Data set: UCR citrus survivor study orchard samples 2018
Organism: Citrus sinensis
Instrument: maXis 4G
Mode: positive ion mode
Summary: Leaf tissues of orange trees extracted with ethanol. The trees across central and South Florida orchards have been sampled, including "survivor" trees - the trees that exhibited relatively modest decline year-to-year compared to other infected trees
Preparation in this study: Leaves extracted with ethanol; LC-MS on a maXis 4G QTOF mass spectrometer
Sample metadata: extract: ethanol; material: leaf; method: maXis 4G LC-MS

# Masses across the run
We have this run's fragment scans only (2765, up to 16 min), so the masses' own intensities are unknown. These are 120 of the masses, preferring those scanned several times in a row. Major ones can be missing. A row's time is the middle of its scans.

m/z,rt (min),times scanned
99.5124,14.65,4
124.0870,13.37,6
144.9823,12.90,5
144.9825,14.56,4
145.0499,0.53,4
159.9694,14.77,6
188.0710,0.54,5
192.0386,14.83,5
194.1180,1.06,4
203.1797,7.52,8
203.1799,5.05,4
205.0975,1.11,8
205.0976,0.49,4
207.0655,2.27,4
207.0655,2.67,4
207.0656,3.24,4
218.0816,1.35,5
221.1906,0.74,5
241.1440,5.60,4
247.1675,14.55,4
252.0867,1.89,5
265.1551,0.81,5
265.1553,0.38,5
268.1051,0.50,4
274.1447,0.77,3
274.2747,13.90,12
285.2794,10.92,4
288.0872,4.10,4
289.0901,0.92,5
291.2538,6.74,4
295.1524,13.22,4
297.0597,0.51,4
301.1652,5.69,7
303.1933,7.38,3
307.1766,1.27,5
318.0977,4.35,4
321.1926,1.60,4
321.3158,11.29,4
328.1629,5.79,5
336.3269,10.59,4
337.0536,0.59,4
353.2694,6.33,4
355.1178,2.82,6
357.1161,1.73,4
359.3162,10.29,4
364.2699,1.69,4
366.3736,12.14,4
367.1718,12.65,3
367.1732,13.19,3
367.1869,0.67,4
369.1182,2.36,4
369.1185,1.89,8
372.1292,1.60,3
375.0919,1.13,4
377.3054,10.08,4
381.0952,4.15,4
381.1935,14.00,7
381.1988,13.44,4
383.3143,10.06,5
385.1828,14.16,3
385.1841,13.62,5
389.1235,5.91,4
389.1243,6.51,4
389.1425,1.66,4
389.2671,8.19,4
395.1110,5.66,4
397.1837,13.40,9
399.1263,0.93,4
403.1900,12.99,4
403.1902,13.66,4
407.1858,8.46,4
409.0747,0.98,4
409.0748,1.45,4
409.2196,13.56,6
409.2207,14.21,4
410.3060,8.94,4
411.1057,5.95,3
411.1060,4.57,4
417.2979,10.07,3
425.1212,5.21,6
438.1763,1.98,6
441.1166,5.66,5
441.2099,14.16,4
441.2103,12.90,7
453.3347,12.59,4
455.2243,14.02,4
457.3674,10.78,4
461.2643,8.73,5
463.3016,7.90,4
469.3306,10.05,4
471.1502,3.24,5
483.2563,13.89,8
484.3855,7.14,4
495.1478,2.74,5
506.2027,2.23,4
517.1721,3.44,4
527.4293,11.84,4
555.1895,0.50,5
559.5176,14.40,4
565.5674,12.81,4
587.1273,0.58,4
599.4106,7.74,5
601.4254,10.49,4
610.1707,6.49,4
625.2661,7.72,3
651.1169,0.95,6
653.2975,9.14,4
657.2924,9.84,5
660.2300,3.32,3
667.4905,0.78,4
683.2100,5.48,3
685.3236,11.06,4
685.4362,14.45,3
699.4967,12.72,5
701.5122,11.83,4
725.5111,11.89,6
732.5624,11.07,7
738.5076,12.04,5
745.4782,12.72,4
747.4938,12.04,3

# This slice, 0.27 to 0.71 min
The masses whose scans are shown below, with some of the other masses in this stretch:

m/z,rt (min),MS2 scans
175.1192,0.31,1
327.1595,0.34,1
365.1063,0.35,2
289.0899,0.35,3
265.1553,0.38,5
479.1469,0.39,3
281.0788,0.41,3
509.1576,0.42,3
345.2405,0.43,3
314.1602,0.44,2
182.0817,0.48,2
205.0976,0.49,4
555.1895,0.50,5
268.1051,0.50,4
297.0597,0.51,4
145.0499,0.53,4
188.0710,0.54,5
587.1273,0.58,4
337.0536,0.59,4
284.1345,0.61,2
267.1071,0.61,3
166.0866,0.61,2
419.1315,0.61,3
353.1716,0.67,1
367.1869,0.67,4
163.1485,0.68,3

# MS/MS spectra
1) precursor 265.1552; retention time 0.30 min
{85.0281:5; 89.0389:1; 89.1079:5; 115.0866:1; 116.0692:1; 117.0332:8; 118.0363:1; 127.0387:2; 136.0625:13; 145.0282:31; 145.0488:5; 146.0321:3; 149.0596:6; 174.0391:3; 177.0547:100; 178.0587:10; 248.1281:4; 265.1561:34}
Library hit: Feruloylputrescine; C14H20N2O3; [M+H]+; COc1cc(C=CC(=O)NCCCCN)ccc1O. (Phenylpropanoids and polyketides > Cinnamic acids and derivatives).
Peak assignments: m/z 89.0389 C7H5+ (C7H16N2O3 lost); m/z 89.1079 C4H13N2+ (*NCCCCN); m/z 115.0866 C5H11N2O+ (*C(=O)NCCCCN); m/z 117.0332 C8H5O+ (C6H16N2O2 lost); m/z 145.0282 C9H5O2+; m/z 149.0596 C9H9O2+ (*C=Cc1ccc(O)c(OC)c1); m/z 177.0547 C10H9O3+ feruloyl acylium; m/z 248.1281 C14H18NO3+ (NH3 lost); m/z 265.1561 C14H21N2O3+ precursor

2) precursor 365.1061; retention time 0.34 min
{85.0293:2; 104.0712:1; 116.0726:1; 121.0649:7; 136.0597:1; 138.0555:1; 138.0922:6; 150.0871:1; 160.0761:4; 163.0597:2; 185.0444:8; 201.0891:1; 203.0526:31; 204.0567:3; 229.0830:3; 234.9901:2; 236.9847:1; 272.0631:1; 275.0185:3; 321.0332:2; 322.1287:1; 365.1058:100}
Ion C12H22NaO11+, likely [M+Na]+ of C12H22O11; structure open. Estimated probability 0.85.
Peak assignments: m/z 85.0293 C4H5O2+; m/z 121.0649 C8H9O+; m/z 163.0597 C6H11O5+; m/z 185.0444 C8H9O5+; m/z 203.0526 C6H12NaO6+ (C6H10O5 lost); m/z 365.1058 C12H22NaO11+ precursor

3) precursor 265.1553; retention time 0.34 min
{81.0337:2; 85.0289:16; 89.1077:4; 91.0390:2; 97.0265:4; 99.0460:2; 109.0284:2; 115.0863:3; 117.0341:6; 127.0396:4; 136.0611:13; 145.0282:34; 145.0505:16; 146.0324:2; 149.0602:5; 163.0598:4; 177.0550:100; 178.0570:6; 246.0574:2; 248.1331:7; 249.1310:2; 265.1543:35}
[M+H]+ of C14H20N2O3. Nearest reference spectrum Feruloylputrescine, COc1cc(C=CC(=O)NCCCCN)ccc1O; the fit is partial, so an isomer is as likely. (Cinnamic acids and derivatives).
Peak assignments: m/z 89.1077 C4H13N2+ (C10H8O3 lost); m/z 115.0863 C5H11N2O+ (C9H10O2 lost); m/z 117.0341 C8H5O+ (C6H16N2O2 lost); m/z 145.0282 C9H5O2+; m/z 149.0602 C9H9O2+ (C5H12N2O lost); m/z 177.0550 C10H9O3+ (C4H12N2 lost); m/z 265.1543 C14H21N2O3+ precursor

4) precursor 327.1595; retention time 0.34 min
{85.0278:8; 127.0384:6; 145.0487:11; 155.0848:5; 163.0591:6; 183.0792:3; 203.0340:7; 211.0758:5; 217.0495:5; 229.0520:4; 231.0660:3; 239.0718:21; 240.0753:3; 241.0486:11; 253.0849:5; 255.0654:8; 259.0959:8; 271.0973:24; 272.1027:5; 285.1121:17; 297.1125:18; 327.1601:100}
Precursor loses C3H6 to 285.1121, C4H8 to 271.0973, C5H8 to 259.0959. No confident formula. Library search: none.

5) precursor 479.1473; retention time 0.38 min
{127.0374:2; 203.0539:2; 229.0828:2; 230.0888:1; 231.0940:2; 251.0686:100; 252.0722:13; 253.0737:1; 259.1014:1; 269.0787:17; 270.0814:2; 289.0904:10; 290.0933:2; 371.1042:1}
The ion is C28H24NaO6+. Estimated probability 0.99.
Peak assignments: m/z 251.0686 C14H12NaO3+; m/z 269.0787 C14H14NaO4+

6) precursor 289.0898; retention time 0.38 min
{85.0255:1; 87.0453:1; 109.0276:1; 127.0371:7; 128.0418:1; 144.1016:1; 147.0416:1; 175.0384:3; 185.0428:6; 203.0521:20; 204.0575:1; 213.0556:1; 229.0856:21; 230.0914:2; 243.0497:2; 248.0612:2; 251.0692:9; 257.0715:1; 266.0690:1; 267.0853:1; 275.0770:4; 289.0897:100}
Ion C10H18NaO8+, likely [M+Na]+ of C10H18O8; structure open.

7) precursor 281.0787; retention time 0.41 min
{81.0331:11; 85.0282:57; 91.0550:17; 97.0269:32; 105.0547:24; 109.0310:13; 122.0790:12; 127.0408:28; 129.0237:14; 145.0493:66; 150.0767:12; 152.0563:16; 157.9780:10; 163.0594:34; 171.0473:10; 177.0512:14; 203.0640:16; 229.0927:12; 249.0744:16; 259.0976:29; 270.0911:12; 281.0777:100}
Low-mass fragments fit 105.0547 C4H9O3+, 85.0282 C4H5O2+, 81.0331 C5H5O+. No confident formula. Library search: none.

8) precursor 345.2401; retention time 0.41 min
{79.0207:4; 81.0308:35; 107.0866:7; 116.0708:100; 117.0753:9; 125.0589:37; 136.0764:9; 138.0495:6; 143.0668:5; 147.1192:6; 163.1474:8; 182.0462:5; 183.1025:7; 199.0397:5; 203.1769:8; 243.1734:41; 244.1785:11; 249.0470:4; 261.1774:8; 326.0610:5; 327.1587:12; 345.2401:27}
Best ion formula, uncertain: C20H34NaO3+. This scan alone may not settle the call.

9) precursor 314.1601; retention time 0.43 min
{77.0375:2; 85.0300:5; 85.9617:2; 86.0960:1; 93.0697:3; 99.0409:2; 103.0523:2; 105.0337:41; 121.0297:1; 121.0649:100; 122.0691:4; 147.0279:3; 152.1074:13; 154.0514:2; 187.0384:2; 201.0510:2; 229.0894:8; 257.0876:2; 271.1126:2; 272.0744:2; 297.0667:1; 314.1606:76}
Ion C15H24NO6+, likely [M+H]+ of C15H23NO6; structure open. This scan alone may not settle the call. Estimated probability 0.89.
Peak assignments: m/z 105.0337 C7H5O+; m/z 121.0649 C8H9O+ (C7H15NO5 lost); m/z 152.1074 C9H14NO+ (C6H10O5 lost); m/z 314.1606 C15H24NO6+ precursor
Possible structures for C15H23NO6 [M+H]+ (probability): CNCCc1ccc(OC2OC(CO)C(O)C(O)C2O)cc1 (in silico) 0.17; not listed 0.83

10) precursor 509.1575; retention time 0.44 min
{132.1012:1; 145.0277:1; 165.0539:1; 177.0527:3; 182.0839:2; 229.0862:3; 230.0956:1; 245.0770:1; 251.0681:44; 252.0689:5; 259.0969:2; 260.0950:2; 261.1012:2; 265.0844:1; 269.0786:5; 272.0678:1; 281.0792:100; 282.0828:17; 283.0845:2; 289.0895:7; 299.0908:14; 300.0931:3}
No confident formula. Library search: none.

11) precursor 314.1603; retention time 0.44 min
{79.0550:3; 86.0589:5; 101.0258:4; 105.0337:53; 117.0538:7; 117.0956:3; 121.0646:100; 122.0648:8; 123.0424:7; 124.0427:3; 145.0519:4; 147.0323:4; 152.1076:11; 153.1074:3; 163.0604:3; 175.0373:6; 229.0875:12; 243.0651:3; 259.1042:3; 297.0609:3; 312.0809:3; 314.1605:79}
Ion C15H24NO6+, likely [M+H]+ of C15H23NO6; structure open. Estimated probability 0.92.
Peak assignments: m/z 105.0337 C7H5O+; m/z 117.0538 C5H9O3+ (C10H15NO3 lost); m/z 121.0646 C8H9O+ (C7H15NO5 lost); m/z 152.1076 C9H14NO+ (C6H10O5 lost); m/z 314.1605 C15H24NO6+ precursor
Possible structures for C15H23NO6 [M+H]+ (probability): CNCCc1ccc(OC2OC(CO)C(O)C(O)C2O)cc1 (in silico) 0.22; not listed 0.78

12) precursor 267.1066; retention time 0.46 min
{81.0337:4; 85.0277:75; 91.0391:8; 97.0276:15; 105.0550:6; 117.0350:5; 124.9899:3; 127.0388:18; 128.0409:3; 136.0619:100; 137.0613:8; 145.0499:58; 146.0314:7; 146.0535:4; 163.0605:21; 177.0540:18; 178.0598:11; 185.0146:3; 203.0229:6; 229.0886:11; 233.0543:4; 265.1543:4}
Low-mass fragments fit 163.0605 C6H11O5+, 145.0499 C6H9O4+, 136.0619 C5H6N5+, 127.0388 C6H7O3+, 105.0550 C4H9O3+, 91.0391 C3H7O3+. No confident formula. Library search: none.

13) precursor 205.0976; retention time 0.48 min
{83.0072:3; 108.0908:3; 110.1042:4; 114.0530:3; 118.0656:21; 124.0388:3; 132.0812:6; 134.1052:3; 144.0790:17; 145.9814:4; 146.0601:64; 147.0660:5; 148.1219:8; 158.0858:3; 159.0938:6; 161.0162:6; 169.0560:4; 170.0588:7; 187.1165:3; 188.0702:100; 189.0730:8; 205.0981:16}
[M+H]+ of C11H12N2O2, probably Tryptophan, NC(Cc1c[nH]c2ccccc12)C(=O)O. Estimated probability 0.87. Likely class: Indoles and derivatives. This scan alone may not settle the call.
Peak assignments: m/z 118.0656 C8H8N+ (*c1c[nH]c2ccccc12); m/z 132.0812 C9H10N+ (*Cc1c[nH]c2ccccc12); m/z 146.0601 C9H8NO+ (C2H5NO lost); m/z 188.0702 C11H10NO2+ (NH3 lost); m/z 205.0981 C11H13N2O2+ precursor
Possible structures for C11H12N2O2 [M+H]+ (probability): Tryptophan, NC(Cc1c[nH]c2ccccc12)C(=O)O 0.87; not listed 0.13

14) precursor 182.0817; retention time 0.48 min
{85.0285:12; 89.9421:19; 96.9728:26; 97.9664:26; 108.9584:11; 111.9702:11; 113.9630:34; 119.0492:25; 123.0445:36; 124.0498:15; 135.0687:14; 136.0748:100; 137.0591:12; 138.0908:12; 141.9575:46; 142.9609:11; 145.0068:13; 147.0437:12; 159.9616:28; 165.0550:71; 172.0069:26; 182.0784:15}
Ion C9H12NO3+, likely [M+H]+ of C9H11NO3; structure open.

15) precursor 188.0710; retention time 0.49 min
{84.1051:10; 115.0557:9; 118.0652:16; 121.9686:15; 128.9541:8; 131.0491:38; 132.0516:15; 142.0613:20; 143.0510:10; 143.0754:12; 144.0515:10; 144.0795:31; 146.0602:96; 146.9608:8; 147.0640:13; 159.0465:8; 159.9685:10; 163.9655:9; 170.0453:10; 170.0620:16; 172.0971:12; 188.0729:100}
Comes out with scan 13, and together they fit one molecule, C11H12N2O2, as [M+H]+ there and [M+H-NH3]+ here. From this scan alone: Precursor loses C2H2O to 146.0602. Low-mass fragments fit 118.0652 C8H8N+. No confident formula. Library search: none.

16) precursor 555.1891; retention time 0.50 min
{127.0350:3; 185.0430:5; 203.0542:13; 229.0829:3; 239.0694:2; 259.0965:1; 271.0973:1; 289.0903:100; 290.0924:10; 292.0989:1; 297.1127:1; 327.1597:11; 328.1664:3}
Best ion formula, uncertain: C20H36NaO16+. Estimated probability 0.78.
Peak assignments: m/z 185.0430 C6H10NaO5+; m/z 289.0903 C10H18NaO8+

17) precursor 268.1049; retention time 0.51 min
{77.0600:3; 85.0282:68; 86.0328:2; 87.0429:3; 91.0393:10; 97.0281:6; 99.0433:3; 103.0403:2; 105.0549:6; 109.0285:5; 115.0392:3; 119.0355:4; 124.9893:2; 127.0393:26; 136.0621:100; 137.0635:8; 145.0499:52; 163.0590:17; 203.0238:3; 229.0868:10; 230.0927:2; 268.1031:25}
Precursor loses C5H8O4 to 136.0621. Candidate ion formulas, none certain: C10H14N5O4+, score 0.54. The first would be C10H13N5O4 as [M+H]+. Assuming C10H14N5O4+: fragment formulas: 145.0499 C6H9O4+, 136.0621 C5H6N5+, 127.0393 C6H7O3+, 109.0285 C6H5O2+, 105.0549 C4H9O3+, 97.0281 C5H5O2+, 91.0393 C3H7O3+, 85.0282 C4H5O2+. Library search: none.

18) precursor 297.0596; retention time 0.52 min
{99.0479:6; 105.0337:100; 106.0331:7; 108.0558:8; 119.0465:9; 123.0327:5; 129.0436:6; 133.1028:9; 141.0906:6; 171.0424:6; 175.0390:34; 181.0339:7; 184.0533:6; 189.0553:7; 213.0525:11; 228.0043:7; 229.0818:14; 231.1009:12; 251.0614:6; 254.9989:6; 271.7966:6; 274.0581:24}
Best ion formula, uncertain: C17H13O3S+. This scan alone may not settle the call. Estimated probability 0.69.
Peak assignments: m/z 105.0337 C7H5O+ (C10H8O2S lost); m/z 175.0390 C10H7O3+ (C7H6S lost); m/z 189.0553 C11H9O3+ (C6H4S lost)

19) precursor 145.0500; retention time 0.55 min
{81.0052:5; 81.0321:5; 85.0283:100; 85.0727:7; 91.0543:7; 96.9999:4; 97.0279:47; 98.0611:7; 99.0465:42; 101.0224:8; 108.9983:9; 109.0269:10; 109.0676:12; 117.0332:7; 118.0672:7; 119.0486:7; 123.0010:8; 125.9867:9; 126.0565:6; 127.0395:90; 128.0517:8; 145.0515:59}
The ion is C6H9O4+. This scan alone may not settle the call. Estimated probability 0.98.
Peak assignments: m/z 85.0283 C4H5O2+ (C2H4O2 lost); m/z 97.0279 C5H5O2+ (CH4O2 lost); m/z 127.0395 C6H7O3+ (H2O lost)

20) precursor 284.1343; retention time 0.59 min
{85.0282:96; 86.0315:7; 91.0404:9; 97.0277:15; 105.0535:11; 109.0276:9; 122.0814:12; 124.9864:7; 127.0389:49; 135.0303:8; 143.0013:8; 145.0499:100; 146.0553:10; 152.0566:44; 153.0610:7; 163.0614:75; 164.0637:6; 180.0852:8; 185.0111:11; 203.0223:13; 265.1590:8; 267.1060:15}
Ion C10H22NO8+, likely [M+NH4]+ of C10H18O8; structure open. Another ion of the same compound would help confirm this. Estimated probability 0.89.
Peak assignments: m/z 85.0282 C4H5O2+; m/z 97.0277 C5H5O2+; m/z 109.0276 C6H5O2+; m/z 127.0389 C6H7O3+; m/z 145.0499 C6H9O4+

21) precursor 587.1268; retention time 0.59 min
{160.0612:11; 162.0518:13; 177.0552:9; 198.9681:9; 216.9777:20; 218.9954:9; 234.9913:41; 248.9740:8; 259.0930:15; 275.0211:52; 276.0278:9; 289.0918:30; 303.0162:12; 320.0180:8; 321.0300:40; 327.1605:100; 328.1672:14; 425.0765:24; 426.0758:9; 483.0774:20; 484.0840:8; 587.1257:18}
No confident formula. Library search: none.

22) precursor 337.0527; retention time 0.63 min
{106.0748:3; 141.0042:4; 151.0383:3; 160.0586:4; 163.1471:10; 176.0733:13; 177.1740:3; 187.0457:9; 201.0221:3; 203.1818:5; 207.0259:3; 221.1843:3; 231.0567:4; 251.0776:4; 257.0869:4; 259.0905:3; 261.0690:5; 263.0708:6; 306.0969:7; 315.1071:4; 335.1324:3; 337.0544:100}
Best ion formula, uncertain: C13H14NaO9+. Another ion of the same compound would help confirm this.

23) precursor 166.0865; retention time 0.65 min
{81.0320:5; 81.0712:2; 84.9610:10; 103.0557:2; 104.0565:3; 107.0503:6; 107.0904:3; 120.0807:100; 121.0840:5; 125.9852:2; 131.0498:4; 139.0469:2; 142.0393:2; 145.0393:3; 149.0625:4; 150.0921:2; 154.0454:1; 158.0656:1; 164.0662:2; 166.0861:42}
The ion is C9H12NO2+. This scan alone may not settle the call. Estimated probability 0.98.
Peak assignments: m/z 120.0807 C8H10N+ (CH2O2 lost); m/z 166.0861 C9H12NO2+ precursor

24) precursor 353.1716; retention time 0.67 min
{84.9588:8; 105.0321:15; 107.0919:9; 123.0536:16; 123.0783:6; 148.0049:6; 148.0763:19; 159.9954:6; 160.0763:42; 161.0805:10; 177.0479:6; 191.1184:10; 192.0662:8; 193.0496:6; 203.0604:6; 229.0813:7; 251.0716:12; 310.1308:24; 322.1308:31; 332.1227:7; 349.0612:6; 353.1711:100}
Best ion formula, uncertain: C17H25N2O6+. This scan alone may not settle the call.

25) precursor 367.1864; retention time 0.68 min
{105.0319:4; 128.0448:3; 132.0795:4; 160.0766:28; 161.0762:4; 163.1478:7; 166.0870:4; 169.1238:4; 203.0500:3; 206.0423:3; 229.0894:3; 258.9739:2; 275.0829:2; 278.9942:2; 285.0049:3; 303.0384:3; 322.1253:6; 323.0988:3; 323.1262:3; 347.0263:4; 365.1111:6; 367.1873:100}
The ion is C18H27N2O6+. This scan alone may not settle the call.

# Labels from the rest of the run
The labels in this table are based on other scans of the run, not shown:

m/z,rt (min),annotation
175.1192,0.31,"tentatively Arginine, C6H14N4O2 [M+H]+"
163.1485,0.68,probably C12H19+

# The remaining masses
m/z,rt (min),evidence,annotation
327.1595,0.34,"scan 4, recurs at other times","unlabelled (perhaps background, or a peak's tail)"
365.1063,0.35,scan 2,probably C12H22O11 [M+Na]+
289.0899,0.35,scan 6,probably C10H18O8 [M+Na]+
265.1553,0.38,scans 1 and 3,"putatively Feruloylputrescine, C14H20N2O3 [M+H]+"
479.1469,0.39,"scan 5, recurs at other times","C28H24NaO6+ (perhaps background, or a peak's tail)"
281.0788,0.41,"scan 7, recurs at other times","unlabelled (perhaps background, or a peak's tail)"
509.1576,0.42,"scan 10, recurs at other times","unlabelled (perhaps background, or a peak's tail)"
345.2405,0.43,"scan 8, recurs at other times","tentatively C20H34NaO3+ (perhaps background, or a peak's tail)"
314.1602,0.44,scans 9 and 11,probably C15H23NO6 [M+H]+
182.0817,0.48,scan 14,probably C9H11NO3 [M+H]+
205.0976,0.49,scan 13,"likely Tryptophan, C11H12N2O2 [M+H]+"
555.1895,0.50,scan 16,tentatively C20H36NaO16+
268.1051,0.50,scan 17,unlabelled
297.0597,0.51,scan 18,tentatively C17H13O3S+
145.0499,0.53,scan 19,probably C6H9O4+
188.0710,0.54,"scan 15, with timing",probably [M+H-NH3]+ of the molecule that gives 205.0976 (likely Tryptophan)
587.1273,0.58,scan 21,unlabelled
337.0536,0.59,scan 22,tentatively C13H14NaO9+
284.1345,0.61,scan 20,probably C10H18O8 [M+NH4]+
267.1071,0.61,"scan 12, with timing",probably [M+H]+ of the molecule that gives 284.1345 (C10H18O8)
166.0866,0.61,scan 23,probably C9H12NO2+
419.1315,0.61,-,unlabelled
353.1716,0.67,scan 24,tentatively C17H25N2O6+
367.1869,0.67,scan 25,probably C18H27N2O6+

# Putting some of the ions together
- At 0.49 min, 2 masses probably come from one molecule, likely Tryptophan (C11H12N2O2): 205.0976 [M+H]+ and 188.0710 [M+H-NH3]+.
- At 0.61 min, 2 masses probably come from one molecule, C10H18O8: 284.1345 [M+NH4]+ and 267.1071 [M+H]+.